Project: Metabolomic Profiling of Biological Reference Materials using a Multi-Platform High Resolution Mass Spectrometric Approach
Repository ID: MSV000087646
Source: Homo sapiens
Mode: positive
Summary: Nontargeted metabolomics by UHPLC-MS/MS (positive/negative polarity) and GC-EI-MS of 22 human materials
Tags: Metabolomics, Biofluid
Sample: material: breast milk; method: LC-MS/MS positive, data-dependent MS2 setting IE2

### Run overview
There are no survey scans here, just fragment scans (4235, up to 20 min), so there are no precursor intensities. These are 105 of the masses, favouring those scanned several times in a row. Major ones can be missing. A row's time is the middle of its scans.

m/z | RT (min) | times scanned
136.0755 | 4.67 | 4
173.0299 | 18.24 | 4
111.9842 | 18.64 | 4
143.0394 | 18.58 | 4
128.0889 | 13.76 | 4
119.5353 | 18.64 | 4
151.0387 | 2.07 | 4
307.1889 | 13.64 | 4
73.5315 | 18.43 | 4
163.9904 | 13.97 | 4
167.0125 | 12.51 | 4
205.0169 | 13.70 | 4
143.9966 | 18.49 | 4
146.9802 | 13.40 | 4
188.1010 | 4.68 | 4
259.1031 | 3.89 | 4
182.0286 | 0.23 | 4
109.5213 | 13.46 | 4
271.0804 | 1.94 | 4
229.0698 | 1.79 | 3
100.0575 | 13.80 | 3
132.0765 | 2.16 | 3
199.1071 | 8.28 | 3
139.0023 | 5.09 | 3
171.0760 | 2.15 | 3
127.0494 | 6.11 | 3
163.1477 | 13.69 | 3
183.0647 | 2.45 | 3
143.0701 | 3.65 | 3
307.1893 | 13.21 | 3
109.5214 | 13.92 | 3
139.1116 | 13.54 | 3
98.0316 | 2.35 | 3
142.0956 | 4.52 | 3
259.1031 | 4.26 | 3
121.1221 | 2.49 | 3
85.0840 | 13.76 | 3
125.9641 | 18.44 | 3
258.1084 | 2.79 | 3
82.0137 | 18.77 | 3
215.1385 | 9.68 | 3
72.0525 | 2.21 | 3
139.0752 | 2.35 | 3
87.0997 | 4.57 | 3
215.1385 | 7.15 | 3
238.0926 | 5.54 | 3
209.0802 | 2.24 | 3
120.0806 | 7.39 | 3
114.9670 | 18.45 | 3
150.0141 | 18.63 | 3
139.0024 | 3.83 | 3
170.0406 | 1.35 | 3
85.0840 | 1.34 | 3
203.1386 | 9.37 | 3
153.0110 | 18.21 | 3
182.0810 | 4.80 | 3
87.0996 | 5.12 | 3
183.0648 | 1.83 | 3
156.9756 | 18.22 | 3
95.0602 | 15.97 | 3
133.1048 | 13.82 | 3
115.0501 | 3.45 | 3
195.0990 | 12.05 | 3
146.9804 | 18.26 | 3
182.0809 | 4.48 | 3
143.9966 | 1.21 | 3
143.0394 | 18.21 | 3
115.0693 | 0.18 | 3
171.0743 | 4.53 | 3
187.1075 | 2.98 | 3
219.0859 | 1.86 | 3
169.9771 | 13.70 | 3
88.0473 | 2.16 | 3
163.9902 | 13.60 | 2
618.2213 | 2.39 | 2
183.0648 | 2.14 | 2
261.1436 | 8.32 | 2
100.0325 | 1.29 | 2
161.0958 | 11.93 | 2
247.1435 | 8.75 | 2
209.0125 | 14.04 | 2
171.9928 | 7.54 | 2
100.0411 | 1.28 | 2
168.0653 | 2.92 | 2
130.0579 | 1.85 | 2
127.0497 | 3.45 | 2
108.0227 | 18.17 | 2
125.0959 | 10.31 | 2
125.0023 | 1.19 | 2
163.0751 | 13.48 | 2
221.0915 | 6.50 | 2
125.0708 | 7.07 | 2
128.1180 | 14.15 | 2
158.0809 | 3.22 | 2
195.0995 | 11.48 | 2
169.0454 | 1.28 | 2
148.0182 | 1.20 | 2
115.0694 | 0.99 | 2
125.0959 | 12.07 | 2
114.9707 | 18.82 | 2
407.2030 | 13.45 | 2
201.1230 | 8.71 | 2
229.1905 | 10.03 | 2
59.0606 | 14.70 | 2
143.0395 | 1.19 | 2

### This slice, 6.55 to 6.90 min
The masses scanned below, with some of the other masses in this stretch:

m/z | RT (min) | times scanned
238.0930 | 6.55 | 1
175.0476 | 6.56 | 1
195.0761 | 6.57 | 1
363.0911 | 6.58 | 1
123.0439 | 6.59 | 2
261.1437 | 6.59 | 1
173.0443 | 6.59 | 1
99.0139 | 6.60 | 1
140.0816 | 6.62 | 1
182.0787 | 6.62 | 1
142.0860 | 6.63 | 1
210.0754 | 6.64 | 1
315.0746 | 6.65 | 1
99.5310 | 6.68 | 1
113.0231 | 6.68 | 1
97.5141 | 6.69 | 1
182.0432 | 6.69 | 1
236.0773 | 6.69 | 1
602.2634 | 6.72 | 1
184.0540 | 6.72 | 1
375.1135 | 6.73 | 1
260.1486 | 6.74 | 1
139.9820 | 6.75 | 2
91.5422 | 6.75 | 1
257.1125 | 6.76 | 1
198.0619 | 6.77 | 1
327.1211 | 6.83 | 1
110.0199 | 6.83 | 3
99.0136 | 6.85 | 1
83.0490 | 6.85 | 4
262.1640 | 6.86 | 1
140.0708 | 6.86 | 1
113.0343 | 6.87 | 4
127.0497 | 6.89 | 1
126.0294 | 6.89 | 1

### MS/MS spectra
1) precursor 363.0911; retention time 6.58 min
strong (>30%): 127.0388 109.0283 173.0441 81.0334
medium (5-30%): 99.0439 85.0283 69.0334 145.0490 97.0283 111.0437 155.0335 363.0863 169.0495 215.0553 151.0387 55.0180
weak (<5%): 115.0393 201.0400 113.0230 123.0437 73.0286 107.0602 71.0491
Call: The ion is best explained as C14H19O11+.
Peak assignments: 55.0180 C3H3O+; 69.0334 C4H5O+; 71.0491 C4H7O+; 73.0286 C3H5O2+; 81.0334 C5H5O+; 85.0283 C4H5O2+; 97.0283 C5H5O2+; 99.0439 C5H7O2+; 109.0283 C6H5O2+; 111.0437 C6H7O2+; 113.0230 C5H5O3+; 115.0393 C5H7O3+; 123.0437 C7H7O2+; 127.0388 C6H7O3+; 145.0490 C6H9O4+; 151.0387 C8H7O3+; 155.0335 C7H7O4+; 169.0495 C8H9O4+; 173.0441 C7H9O5+; 201.0400 C8H9O6+; 215.0553 C9H11O6+

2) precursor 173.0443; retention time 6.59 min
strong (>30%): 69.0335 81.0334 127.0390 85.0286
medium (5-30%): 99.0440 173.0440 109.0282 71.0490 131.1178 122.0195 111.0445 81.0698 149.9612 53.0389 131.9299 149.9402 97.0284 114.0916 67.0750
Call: The ion is C7H9O5+.
Peak assignments: 53.0389 C4H5+; 69.0335 C4H5O+; 71.0490 C4H7O+; 81.0334 C5H5O+ (loss of C2H4O4); 85.0286 C4H5O2+ (loss of C3H4O3); 97.0284 C5H5O2+ (loss of C2H4O3); 99.0440 C5H7O2+ (loss of C2H2O3); 109.0282 C6H5O2+ (loss of CH2O2 + H2O); 111.0445 C6H7O2+ (loss of CH2O3); 127.0390 C6H7O3+ (loss of CH2O2); 173.0440 precursor

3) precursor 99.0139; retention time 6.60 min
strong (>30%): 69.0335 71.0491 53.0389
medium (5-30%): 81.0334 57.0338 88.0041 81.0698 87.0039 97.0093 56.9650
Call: Low-mass fragments fit 53.0389 C4H5+.

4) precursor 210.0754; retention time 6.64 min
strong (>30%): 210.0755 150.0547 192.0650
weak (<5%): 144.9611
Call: Ion C10H12NO4+, likely [M+H]+ of C10H11NO4; structure open.
Peak assignments: 150.0547 C8H8NO2+ (loss of C2H4O2); 192.0650 C10H10NO3+ (loss of H2O); 210.0755 precursor

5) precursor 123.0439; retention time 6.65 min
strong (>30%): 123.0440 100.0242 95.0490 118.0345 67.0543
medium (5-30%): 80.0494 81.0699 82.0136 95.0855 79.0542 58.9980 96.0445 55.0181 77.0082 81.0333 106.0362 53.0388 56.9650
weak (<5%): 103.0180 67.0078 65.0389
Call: Ion C7H7O2+, likely [M+H]+ of C7H6O2; structure open.

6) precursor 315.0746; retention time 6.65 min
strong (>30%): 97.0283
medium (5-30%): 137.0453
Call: The ion is C11H15N4O5S+.
Peak assignments: 97.0283 C5H5O2+; 137.0453 C5H5N4O+

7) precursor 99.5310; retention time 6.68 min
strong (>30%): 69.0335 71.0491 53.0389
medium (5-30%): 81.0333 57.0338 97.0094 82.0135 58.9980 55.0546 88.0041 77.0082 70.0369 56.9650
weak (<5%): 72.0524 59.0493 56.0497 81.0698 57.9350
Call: Not annotated.

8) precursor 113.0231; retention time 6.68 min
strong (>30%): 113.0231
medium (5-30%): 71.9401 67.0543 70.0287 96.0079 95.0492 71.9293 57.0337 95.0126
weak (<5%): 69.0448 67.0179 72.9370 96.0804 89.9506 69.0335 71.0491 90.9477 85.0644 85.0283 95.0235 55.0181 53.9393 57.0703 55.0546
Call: Ion C5H5O3+, likely [M+H]+ of C5H4O3; structure open.

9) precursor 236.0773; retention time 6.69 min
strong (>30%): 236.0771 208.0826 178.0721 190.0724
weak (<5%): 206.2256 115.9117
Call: The ion is C9H10N5O3+.
Peak assignments: 178.0721 C7H8N5O+ (loss of C2H2O2); 190.0724 C8H8N5O+ (loss of CH2O2); 208.0826 C8H10N5O2+ (loss of CO); 236.0771 precursor

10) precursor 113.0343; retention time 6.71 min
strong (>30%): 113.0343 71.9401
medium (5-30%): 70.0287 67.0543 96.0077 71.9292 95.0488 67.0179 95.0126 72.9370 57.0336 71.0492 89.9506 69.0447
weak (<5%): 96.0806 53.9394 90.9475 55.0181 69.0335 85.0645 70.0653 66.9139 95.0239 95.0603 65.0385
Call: Ion C4H5N2O2+, likely [M+H]+ of C4H4N2O2; structure open.

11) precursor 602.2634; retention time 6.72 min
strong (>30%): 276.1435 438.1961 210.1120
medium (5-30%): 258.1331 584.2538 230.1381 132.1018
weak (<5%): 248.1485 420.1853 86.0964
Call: Ion C24H44NO16+, likely [M+H]+ of C24H43NO16; structure open.
Peak assignments: 86.0964 C5H12N+; 132.1018 C6H14NO2+; 210.1120 C11H16NO3+; 230.1381 C11H20NO4+; 248.1485 C11H22NO5+; 258.1331 C12H20NO5+; 276.1435 C12H22NO6+; 420.1853 C18H30NO10+; 438.1961 C18H32NO11+; 584.2538 C24H42NO15+ (loss of H2O)

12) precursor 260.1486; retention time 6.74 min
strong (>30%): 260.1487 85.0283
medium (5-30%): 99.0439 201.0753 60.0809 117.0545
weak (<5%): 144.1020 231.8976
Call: [M+H]+ of CAR 5:1;O, C12H21NO5 (rule-based lipid annotation).
Peak assignments: 60.0809 C3H10N+; 85.0283 C4H5O2+; 99.0439 C5H7O2+; 117.0545 C5H9O3+; 144.1020 C7H14NO2+; 201.0753 C9H13O5+ (loss of C3H9N); 260.1487 precursor

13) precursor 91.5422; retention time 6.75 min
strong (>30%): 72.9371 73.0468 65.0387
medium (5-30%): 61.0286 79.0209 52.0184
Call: No annotation.

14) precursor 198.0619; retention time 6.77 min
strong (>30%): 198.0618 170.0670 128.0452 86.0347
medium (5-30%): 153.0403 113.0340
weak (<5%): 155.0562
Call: Ion C6H8N5O3+, likely [M+H]+ of C6H7N5O3; structure open.
Peak assignments: 113.0340 C4H5N2O2+ (loss of C2H3N3O); 128.0452 C4H6N3O2+ (loss of C2H2N2O); 153.0403 C5H5N4O2+ (loss of CH3NO); 155.0562 C5H7N4O2+ (loss of HNCO); 170.0670 C5H8N5O2+ (loss of CO); 198.0618 precursor

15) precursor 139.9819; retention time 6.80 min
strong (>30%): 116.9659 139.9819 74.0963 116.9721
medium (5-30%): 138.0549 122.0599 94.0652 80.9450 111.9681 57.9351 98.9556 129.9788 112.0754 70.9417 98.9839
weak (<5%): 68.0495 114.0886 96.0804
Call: Reads as inorganic or metal-containing ion.

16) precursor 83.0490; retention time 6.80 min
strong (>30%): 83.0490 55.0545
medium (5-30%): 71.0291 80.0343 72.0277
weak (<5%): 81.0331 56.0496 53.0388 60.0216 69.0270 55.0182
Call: The ion is C5H7O+.
Peak assignments: 53.0388 C4H5+ (loss of CH2O); 55.0182 C3H3O+ (loss of C2H4); 55.0545 C4H7+ (loss of CO); 83.0490 precursor

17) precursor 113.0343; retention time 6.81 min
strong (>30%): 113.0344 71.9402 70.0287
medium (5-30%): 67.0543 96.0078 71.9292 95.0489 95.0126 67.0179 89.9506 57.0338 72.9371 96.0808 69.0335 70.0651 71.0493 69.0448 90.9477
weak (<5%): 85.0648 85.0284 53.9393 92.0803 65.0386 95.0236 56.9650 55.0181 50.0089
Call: Ion C4H5N2O2+, likely [M+H]+ of C4H4N2O2; structure open.

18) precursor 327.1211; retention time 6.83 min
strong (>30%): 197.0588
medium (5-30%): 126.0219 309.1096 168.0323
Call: [M+H]+ of C11H22N2O7S, probably CC(C)(CO)C(O)C(=O)NCCC(=O)NCCS(=O)(=O)O. Class: Carboxylic acids and derivatives.
Chance of each structure for C11H22N2O7S [M+H]+: CC(C)(CO)C(O)C(=O)NCCC(=O)NCCS(=O)(=O)O (0.79); other (0.21)
Peak assignments: 126.0219 C2H8NO3S+; 168.0323 C4H10NO4S+ (*CC(=O)NCCS(=O)(=O)O); 197.0588 C5H13N2O4S+ (*NCCC(=O)NCCS(=O)(=O)O)

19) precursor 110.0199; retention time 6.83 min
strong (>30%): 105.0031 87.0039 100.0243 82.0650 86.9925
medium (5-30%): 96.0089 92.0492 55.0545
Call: Unknown.

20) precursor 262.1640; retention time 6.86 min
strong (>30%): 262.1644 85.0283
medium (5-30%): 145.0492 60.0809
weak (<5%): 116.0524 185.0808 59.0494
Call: [M+H]+ of CAR 5:0;O, C12H23NO5 (rule-based lipid annotation).
Peak assignments: 59.0494 C3H7O+; 60.0809 C3H10N+; 85.0283 C4H5O2+; 145.0492 C6H9O4+; 185.0808 C9H13O4+; 262.1644 precursor

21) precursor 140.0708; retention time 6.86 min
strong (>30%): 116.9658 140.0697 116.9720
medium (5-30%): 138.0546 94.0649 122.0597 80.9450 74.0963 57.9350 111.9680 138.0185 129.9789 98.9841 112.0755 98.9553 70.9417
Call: The ion is C7H10NO2+.

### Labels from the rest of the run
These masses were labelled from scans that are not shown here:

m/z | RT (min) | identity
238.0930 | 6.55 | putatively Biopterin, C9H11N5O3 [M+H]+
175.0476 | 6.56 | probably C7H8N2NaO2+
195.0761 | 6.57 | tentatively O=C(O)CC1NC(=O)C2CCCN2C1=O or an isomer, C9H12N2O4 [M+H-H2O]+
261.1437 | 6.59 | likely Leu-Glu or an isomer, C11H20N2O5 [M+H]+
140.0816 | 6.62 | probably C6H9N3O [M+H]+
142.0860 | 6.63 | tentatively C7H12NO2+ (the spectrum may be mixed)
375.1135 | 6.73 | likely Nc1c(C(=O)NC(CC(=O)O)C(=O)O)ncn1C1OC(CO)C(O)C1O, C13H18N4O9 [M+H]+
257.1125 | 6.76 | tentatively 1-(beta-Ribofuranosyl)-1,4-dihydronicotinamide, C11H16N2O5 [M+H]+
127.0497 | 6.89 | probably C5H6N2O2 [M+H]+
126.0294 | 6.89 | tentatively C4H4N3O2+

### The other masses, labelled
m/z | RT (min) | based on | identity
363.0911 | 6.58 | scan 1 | C14H19O11+
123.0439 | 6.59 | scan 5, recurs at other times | probably C7H6O2 [M+H]+ (perhaps background, or a peak's tail)
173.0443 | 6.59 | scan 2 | C7H9O5+
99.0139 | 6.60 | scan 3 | not assigned
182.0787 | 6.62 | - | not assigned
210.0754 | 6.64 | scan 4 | probably C10H11NO4 [M+H]+
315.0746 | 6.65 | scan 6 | C11H15N4O5S+
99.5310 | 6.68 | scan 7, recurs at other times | not assigned (perhaps background, or a peak's tail)
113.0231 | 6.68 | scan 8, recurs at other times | probably C5H4O3 [M+H]+ (perhaps background, or a peak's tail)
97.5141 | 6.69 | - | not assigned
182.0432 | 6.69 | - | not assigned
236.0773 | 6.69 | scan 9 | C9H10N5O3+
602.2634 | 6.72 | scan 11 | probably C24H43NO16 [M+H]+
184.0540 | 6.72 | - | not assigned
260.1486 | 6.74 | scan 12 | CAR 5:1;O, C12H21NO5 [M+H]+
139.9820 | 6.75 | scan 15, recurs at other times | probably an inorganic or metal-containing ion (perhaps background, or a peak's tail)
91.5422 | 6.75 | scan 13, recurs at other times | not assigned (perhaps background, or a peak's tail)
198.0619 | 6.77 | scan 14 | probably C6H7N5O3 [M+H]+
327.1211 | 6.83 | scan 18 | likely CC(C)(CO)C(O)C(=O)NCCC(=O)NCCS(=O)(=O)O, C11H22N2O7S [M+H]+
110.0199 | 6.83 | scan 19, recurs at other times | not assigned (perhaps background, or a peak's tail)
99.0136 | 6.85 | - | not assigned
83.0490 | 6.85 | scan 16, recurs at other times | C5H7O+ (perhaps background, or a peak's tail)
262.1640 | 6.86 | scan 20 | CAR 5:0;O, C12H23NO5 [M+H]+
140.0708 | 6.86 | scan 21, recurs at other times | probably C7H10NO2+ (perhaps background, or a peak's tail)
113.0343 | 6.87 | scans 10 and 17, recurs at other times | probably C4H4N2O2 [M+H]+ (perhaps background, or a peak's tail)